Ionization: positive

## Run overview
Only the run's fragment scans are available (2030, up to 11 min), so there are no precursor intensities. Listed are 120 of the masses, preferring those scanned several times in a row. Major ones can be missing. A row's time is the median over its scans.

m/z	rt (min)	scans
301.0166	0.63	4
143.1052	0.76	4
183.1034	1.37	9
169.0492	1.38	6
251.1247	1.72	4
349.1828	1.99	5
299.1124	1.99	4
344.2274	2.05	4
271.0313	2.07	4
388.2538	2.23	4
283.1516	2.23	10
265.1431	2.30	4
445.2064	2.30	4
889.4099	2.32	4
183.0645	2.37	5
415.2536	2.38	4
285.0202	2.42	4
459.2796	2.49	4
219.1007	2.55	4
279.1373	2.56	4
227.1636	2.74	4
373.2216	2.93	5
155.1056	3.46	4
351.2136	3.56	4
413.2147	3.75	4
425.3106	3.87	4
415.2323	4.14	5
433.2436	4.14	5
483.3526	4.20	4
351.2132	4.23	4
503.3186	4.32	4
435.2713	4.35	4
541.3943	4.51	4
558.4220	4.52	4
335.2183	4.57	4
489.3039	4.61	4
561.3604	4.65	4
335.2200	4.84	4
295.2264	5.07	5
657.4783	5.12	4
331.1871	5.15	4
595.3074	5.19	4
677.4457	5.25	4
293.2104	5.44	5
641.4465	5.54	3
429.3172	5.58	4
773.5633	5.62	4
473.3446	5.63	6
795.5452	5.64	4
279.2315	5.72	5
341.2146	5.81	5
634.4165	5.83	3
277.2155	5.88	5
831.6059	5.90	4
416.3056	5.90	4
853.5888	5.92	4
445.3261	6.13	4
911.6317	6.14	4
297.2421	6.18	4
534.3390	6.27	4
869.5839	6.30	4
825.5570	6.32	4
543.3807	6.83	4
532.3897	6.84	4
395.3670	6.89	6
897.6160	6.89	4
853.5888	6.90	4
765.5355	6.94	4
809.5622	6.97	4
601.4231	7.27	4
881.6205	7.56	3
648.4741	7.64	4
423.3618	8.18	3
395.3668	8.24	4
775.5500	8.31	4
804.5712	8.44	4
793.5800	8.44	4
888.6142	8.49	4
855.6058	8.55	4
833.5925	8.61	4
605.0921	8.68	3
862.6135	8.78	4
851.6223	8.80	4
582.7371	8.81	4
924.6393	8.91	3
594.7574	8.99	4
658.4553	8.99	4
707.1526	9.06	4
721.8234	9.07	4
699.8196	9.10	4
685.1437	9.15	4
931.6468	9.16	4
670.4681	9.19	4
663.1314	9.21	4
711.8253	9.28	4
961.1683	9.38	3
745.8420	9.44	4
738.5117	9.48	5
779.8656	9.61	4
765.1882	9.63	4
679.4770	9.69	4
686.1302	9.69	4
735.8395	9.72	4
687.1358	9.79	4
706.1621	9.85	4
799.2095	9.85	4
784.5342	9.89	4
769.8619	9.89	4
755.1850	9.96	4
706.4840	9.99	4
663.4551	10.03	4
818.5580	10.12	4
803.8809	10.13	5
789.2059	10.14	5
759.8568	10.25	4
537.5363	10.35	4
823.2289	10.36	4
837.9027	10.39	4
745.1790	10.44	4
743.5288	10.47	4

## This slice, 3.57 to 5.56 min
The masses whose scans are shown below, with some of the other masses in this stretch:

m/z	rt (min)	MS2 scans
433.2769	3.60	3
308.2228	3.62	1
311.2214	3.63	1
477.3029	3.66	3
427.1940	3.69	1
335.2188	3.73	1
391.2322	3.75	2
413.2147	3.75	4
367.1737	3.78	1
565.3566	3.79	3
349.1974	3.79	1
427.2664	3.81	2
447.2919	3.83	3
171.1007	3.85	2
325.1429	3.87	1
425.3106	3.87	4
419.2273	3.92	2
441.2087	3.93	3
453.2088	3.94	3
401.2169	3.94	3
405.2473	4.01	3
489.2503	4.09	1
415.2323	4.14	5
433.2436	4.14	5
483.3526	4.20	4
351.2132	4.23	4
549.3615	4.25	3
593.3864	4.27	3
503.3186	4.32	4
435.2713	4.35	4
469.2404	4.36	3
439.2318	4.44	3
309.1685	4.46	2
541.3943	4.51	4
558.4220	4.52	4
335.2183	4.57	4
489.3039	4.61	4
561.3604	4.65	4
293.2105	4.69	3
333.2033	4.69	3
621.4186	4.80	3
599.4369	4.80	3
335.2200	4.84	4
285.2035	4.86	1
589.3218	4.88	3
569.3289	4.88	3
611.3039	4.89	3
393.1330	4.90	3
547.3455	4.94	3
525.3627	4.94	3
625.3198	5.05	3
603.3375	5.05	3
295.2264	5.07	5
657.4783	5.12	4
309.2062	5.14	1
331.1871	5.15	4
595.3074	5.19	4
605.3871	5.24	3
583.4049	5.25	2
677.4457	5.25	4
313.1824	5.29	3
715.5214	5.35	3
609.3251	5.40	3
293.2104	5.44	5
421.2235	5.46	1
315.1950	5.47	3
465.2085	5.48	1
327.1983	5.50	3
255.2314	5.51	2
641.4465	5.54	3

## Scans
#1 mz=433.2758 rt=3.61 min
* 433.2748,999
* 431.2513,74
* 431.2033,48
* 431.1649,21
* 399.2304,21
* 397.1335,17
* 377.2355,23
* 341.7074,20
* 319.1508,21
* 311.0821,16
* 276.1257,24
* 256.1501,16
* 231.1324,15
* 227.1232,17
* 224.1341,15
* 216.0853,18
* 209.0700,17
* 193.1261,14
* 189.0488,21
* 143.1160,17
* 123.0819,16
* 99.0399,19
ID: Unassigned.

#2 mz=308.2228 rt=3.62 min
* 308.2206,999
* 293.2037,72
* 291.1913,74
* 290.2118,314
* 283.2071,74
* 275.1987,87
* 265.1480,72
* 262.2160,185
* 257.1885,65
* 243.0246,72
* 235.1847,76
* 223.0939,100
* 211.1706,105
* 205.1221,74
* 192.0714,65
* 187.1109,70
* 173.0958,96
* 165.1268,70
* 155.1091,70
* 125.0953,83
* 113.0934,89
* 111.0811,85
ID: The ion is C18H30NO3+. This scan alone may not settle the call.

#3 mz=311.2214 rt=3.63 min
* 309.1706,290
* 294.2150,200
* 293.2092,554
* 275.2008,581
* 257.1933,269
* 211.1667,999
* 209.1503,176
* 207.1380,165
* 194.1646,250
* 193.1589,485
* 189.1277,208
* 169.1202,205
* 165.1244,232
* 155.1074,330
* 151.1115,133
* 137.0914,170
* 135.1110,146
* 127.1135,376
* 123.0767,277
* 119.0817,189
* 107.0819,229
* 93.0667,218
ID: The ion is C18H31O4+. This scan alone may not settle the call. Some main peaks are unassigned, so the spectrum may be mixed.

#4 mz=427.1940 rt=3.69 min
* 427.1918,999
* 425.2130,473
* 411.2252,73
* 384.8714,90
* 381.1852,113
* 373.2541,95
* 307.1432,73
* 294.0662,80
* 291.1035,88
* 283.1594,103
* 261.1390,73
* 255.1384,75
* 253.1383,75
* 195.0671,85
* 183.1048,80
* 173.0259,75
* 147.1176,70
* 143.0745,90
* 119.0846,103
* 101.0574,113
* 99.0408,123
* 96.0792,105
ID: Ion formula probably C19H32NaO9+. Another ion of the same compound would help confirm this.

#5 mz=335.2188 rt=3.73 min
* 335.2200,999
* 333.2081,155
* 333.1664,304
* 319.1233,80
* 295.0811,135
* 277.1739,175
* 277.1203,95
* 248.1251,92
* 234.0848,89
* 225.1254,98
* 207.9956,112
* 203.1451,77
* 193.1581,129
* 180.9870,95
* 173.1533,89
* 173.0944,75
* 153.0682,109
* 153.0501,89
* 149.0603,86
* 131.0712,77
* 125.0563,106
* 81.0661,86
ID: By mass alone: 173.1533 C10H21O2+.

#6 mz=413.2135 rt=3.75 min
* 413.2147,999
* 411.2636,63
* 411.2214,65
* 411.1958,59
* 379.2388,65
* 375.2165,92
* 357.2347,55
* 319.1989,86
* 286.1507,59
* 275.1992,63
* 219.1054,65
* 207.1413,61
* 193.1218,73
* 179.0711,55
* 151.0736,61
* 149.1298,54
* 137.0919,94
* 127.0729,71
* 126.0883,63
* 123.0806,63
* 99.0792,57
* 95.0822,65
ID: Ion formula probably C21H33O8+. This scan alone may not settle the call.

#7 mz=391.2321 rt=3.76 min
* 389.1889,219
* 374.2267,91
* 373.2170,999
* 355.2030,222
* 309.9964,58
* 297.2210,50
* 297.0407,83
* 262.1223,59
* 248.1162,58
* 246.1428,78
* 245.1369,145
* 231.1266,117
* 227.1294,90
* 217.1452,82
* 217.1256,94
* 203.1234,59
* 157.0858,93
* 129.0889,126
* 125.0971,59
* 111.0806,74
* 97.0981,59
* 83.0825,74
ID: Ion formula probably C19H35O8+. This scan alone may not settle the call.

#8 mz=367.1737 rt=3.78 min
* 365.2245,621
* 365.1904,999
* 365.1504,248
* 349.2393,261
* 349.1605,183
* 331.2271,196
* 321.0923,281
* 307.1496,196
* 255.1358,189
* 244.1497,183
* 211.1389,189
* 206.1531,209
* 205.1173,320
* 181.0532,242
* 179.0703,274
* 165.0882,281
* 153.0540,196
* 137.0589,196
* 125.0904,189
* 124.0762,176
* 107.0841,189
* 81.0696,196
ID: Ion formula probably C19H27O7+.

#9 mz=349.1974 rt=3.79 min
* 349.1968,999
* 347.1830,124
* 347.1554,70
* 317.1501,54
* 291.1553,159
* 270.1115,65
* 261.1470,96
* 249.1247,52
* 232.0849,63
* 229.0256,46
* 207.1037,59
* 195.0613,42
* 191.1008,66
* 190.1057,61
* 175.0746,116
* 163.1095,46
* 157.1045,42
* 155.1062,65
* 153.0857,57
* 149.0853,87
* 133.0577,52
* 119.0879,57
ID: Ion formula probably C18H30NaO5+. This scan alone may not settle the call.

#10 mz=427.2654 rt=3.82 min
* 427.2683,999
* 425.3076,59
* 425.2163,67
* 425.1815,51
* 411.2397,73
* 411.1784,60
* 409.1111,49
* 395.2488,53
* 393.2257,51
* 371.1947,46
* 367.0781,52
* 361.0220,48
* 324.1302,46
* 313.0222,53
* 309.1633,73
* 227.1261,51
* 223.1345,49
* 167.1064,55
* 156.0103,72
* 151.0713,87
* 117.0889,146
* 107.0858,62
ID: By mass alone: 167.1064 C10H15O2+.

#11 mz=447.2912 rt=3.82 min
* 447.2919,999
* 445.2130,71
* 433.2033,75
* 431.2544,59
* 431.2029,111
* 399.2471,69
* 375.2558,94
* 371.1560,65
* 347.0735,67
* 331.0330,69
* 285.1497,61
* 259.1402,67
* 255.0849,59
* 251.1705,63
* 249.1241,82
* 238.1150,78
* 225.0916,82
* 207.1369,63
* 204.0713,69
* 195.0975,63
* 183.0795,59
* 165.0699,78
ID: Ion formula probably C21H44NaO8+. Another ion of the same compound would help confirm this.

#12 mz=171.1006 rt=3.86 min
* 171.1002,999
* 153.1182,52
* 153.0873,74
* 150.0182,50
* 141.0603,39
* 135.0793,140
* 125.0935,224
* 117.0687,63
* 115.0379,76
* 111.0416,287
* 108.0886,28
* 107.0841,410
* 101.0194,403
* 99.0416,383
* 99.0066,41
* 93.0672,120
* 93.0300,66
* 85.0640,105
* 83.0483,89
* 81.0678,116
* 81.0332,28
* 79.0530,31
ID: The ion is C9H15O3+. This scan alone may not settle the call.

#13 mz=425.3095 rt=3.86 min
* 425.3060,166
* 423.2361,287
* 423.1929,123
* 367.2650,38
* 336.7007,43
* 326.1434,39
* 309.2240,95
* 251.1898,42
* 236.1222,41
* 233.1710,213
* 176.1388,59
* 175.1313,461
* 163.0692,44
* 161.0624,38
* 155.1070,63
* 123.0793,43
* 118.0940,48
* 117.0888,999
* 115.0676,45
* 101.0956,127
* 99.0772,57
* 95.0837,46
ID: Ion formula probably C21H45O8+. Some main peaks are unassigned, so the spectrum may be mixed.

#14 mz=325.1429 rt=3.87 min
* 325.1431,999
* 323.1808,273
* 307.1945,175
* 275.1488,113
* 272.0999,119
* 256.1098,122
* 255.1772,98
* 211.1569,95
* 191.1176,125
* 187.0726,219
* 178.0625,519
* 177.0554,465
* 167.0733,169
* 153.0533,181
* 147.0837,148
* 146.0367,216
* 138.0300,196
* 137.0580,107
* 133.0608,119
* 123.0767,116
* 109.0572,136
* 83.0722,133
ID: Ion formula probably C20H21O4+. This scan alone may not settle the call.

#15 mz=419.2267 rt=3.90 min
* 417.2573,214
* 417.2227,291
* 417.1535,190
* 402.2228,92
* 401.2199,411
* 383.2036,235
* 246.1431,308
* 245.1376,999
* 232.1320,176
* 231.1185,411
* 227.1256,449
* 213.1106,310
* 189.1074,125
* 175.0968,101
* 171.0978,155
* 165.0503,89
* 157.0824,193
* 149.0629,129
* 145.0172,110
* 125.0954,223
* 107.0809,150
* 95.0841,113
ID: Ion formula probably C21H31N4O5+. This scan alone may not settle the call. Confidence 0.81.
Fragment ions:
- 95.0841 = C7H11+
- 107.0809 = C3H11N2O2+
- 125.0954 = C8H13O+
- 165.0503 = C4H9N2O5+
- 175.0968 = C9H11N4+
- 213.1106 = C11H17O4+
- 227.1256 = C12H19O4+
- 232.1320 = C14H18NO2+
- 383.2036 = C21H27N4O3+

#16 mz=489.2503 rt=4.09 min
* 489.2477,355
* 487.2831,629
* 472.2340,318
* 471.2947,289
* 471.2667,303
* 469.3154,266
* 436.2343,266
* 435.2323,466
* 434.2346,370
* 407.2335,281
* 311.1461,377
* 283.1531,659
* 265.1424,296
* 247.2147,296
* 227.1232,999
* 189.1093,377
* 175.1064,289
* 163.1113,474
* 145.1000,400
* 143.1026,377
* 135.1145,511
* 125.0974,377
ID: By mass alone: 163.1113 C11H15O+, 145.1000 C11H13+.

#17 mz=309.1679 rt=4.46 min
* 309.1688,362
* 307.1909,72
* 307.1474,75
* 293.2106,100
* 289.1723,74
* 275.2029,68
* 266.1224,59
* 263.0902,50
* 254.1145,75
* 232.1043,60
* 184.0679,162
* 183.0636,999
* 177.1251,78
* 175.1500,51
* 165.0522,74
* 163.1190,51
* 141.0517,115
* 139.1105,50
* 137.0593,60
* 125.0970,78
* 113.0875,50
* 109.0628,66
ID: Ion formula probably C15H26NaO5+. The call may need more than this one scan. Confidence 0.67.
Fragment ions:
- 137.0593 = C8H9O2+
- 139.1105 = C9H15O+
- 141.0517 = C5H10NaO3+
- 165.0522 = C7H10NaO3+
- 183.0636 = C9H11O4+
- 309.1688 = C15H26NaO5+ precursor

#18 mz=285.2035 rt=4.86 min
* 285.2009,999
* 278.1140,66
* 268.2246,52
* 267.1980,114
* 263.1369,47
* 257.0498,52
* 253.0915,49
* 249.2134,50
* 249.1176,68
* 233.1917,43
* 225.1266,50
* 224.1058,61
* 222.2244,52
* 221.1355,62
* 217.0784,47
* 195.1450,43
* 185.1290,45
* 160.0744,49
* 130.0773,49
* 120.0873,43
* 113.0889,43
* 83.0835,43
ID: No confident match or formula.

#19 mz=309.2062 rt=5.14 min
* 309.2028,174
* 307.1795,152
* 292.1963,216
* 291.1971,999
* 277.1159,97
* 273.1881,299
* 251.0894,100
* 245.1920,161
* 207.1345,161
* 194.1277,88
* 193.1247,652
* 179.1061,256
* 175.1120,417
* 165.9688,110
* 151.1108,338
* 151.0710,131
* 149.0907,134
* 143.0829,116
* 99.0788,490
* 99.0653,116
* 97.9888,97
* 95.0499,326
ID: The ion is C18H29O4+. Another ion of the same compound would help confirm this.

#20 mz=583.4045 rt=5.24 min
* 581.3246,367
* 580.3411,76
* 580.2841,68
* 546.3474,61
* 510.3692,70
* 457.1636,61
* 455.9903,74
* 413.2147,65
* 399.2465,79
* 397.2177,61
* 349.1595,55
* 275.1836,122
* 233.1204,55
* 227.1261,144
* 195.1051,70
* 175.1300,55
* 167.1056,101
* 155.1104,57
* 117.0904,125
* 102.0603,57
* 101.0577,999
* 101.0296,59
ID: Ion formula probably C29H59O11+. Some main peaks are unassigned, so the spectrum may be mixed.

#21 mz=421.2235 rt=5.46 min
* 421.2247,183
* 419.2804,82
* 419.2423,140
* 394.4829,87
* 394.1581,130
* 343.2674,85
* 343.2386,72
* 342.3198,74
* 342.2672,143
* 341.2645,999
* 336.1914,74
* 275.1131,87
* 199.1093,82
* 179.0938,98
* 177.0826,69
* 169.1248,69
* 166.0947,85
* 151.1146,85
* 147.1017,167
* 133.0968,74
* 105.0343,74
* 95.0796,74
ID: Ion formula probably C18H38NaO7S+. This scan alone may not settle the call. Confidence 0.58.
Possible structures for C18H38O7S [M+Na]+ (probability):
- 2-[2-(2-dodecoxyethoxy)ethoxy]ethyl hydrogen sulfate, CCCCCCCCCCCCOCCOCCOCCOS(=O)(=O)O (28%)
- not listed (72%)
Fragment ions:
- 341.2645 = C18H38NaO4+
- 421.2247 = C18H38NaO7S+ precursor

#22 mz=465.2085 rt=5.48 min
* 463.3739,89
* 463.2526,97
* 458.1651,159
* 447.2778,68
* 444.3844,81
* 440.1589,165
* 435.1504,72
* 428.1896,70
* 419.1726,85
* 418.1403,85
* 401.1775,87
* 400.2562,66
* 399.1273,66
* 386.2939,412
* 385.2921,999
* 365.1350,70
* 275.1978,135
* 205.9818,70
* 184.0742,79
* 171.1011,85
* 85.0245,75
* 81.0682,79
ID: By mass alone: 171.1011 C9H15O3+.

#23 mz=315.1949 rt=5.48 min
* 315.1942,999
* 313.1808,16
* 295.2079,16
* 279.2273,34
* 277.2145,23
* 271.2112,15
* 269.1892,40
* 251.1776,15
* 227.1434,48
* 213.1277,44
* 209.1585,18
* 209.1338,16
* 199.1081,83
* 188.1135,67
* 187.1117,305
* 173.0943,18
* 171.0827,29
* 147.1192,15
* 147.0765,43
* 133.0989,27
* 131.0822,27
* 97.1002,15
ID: The ion is C20H27O3+. This scan alone may not settle the call.

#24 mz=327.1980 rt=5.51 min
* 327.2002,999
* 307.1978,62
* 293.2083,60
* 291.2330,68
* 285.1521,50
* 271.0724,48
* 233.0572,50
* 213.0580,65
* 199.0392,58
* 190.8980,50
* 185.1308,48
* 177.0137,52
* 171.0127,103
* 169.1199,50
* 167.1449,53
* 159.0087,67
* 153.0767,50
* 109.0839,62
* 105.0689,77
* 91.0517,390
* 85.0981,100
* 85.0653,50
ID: Precursor loses H2S to 293.2083. By mass alone: 105.0689 C8H9+.

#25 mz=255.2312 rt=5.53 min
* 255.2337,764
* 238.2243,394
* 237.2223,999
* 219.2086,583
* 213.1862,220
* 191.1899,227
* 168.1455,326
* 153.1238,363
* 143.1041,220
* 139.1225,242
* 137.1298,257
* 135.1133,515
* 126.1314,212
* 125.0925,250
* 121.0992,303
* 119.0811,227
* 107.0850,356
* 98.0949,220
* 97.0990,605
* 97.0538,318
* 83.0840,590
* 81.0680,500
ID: The ion is C16H31O2+.

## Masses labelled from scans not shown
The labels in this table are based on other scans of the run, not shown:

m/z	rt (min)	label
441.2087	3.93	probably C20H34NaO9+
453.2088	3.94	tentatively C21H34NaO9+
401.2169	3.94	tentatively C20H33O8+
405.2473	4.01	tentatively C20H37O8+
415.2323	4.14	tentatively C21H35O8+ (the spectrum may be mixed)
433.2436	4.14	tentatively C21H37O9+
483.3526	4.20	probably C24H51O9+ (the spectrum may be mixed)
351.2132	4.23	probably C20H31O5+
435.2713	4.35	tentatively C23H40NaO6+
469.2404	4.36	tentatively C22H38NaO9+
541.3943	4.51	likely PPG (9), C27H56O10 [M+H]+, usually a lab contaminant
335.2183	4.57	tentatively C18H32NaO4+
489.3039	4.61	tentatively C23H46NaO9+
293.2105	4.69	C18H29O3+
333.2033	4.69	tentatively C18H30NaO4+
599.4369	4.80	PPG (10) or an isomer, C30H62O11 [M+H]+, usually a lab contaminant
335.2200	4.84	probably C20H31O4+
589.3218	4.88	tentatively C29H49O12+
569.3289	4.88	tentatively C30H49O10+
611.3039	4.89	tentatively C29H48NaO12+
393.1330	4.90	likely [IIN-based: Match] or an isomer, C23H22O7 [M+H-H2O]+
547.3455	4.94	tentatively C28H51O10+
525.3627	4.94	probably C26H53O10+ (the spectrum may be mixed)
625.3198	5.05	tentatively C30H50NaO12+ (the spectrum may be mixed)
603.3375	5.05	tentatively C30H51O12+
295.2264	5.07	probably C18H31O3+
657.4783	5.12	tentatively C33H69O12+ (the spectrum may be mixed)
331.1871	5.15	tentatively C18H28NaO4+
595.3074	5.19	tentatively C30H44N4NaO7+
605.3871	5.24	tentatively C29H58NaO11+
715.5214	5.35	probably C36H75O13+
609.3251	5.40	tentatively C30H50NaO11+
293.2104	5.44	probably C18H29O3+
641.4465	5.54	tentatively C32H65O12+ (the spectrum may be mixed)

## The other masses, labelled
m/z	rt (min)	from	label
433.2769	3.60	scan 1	not assigned
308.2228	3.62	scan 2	probably C18H30NO3+
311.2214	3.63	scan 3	probably C18H31O4+ (the spectrum may be mixed)
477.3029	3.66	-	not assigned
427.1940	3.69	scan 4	tentatively C19H32NaO9+
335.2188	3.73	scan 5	not assigned
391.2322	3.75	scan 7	tentatively C19H35O8+
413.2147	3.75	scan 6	tentatively C21H33O8+
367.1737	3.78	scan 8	tentatively C19H27O7+
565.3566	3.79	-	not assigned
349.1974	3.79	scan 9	tentatively C18H30NaO5+
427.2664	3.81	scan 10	not assigned
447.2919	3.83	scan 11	tentatively C21H44NaO8+
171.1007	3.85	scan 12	probably C9H15O3+
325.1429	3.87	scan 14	tentatively C20H21O4+
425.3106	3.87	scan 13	tentatively C21H45O8+ (the spectrum may be mixed)
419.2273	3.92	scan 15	tentatively C21H31N4O5+
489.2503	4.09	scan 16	not assigned
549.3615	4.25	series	probably an ethoxylated polymer, one of a series 44.026 Da apart in neutral mass
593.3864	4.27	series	probably an ethoxylated polymer, one of a series 44.026 Da apart in neutral mass
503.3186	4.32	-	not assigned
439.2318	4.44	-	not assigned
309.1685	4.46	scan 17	tentatively C15H26NaO5+
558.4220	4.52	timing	probably [M+NH4]+ of the molecule that gives 541.3943 (likely PPG (9)), usually a lab contaminant
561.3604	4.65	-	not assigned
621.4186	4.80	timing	probably [M+Na]+ of the molecule that gives 599.4369 (PPG (10) or an isomer), usually a lab contaminant
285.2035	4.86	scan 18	not assigned
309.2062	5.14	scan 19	probably C18H29O4+
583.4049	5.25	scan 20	tentatively C29H59O11+ (the spectrum may be mixed)
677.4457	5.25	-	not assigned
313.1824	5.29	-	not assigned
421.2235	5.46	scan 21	tentatively C18H38NaO7S+
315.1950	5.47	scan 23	probably C20H27O3+
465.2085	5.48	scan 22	not assigned
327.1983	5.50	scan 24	not assigned
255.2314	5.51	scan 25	probably C16H31O2+

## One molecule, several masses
- At 4.51 min, 2 masses probably come from one molecule, likely PPG (9) (C27H56O10), usually a lab contaminant: 541.3943 [M+H]+ and 558.4220 [M+NH4]+.
- At 4.80 min, 2 masses probably come from one molecule, PPG (10) or an isomer (C30H62O11), usually a lab contaminant: 599.4369 [M+H]+ and 621.4186 [M+Na]+.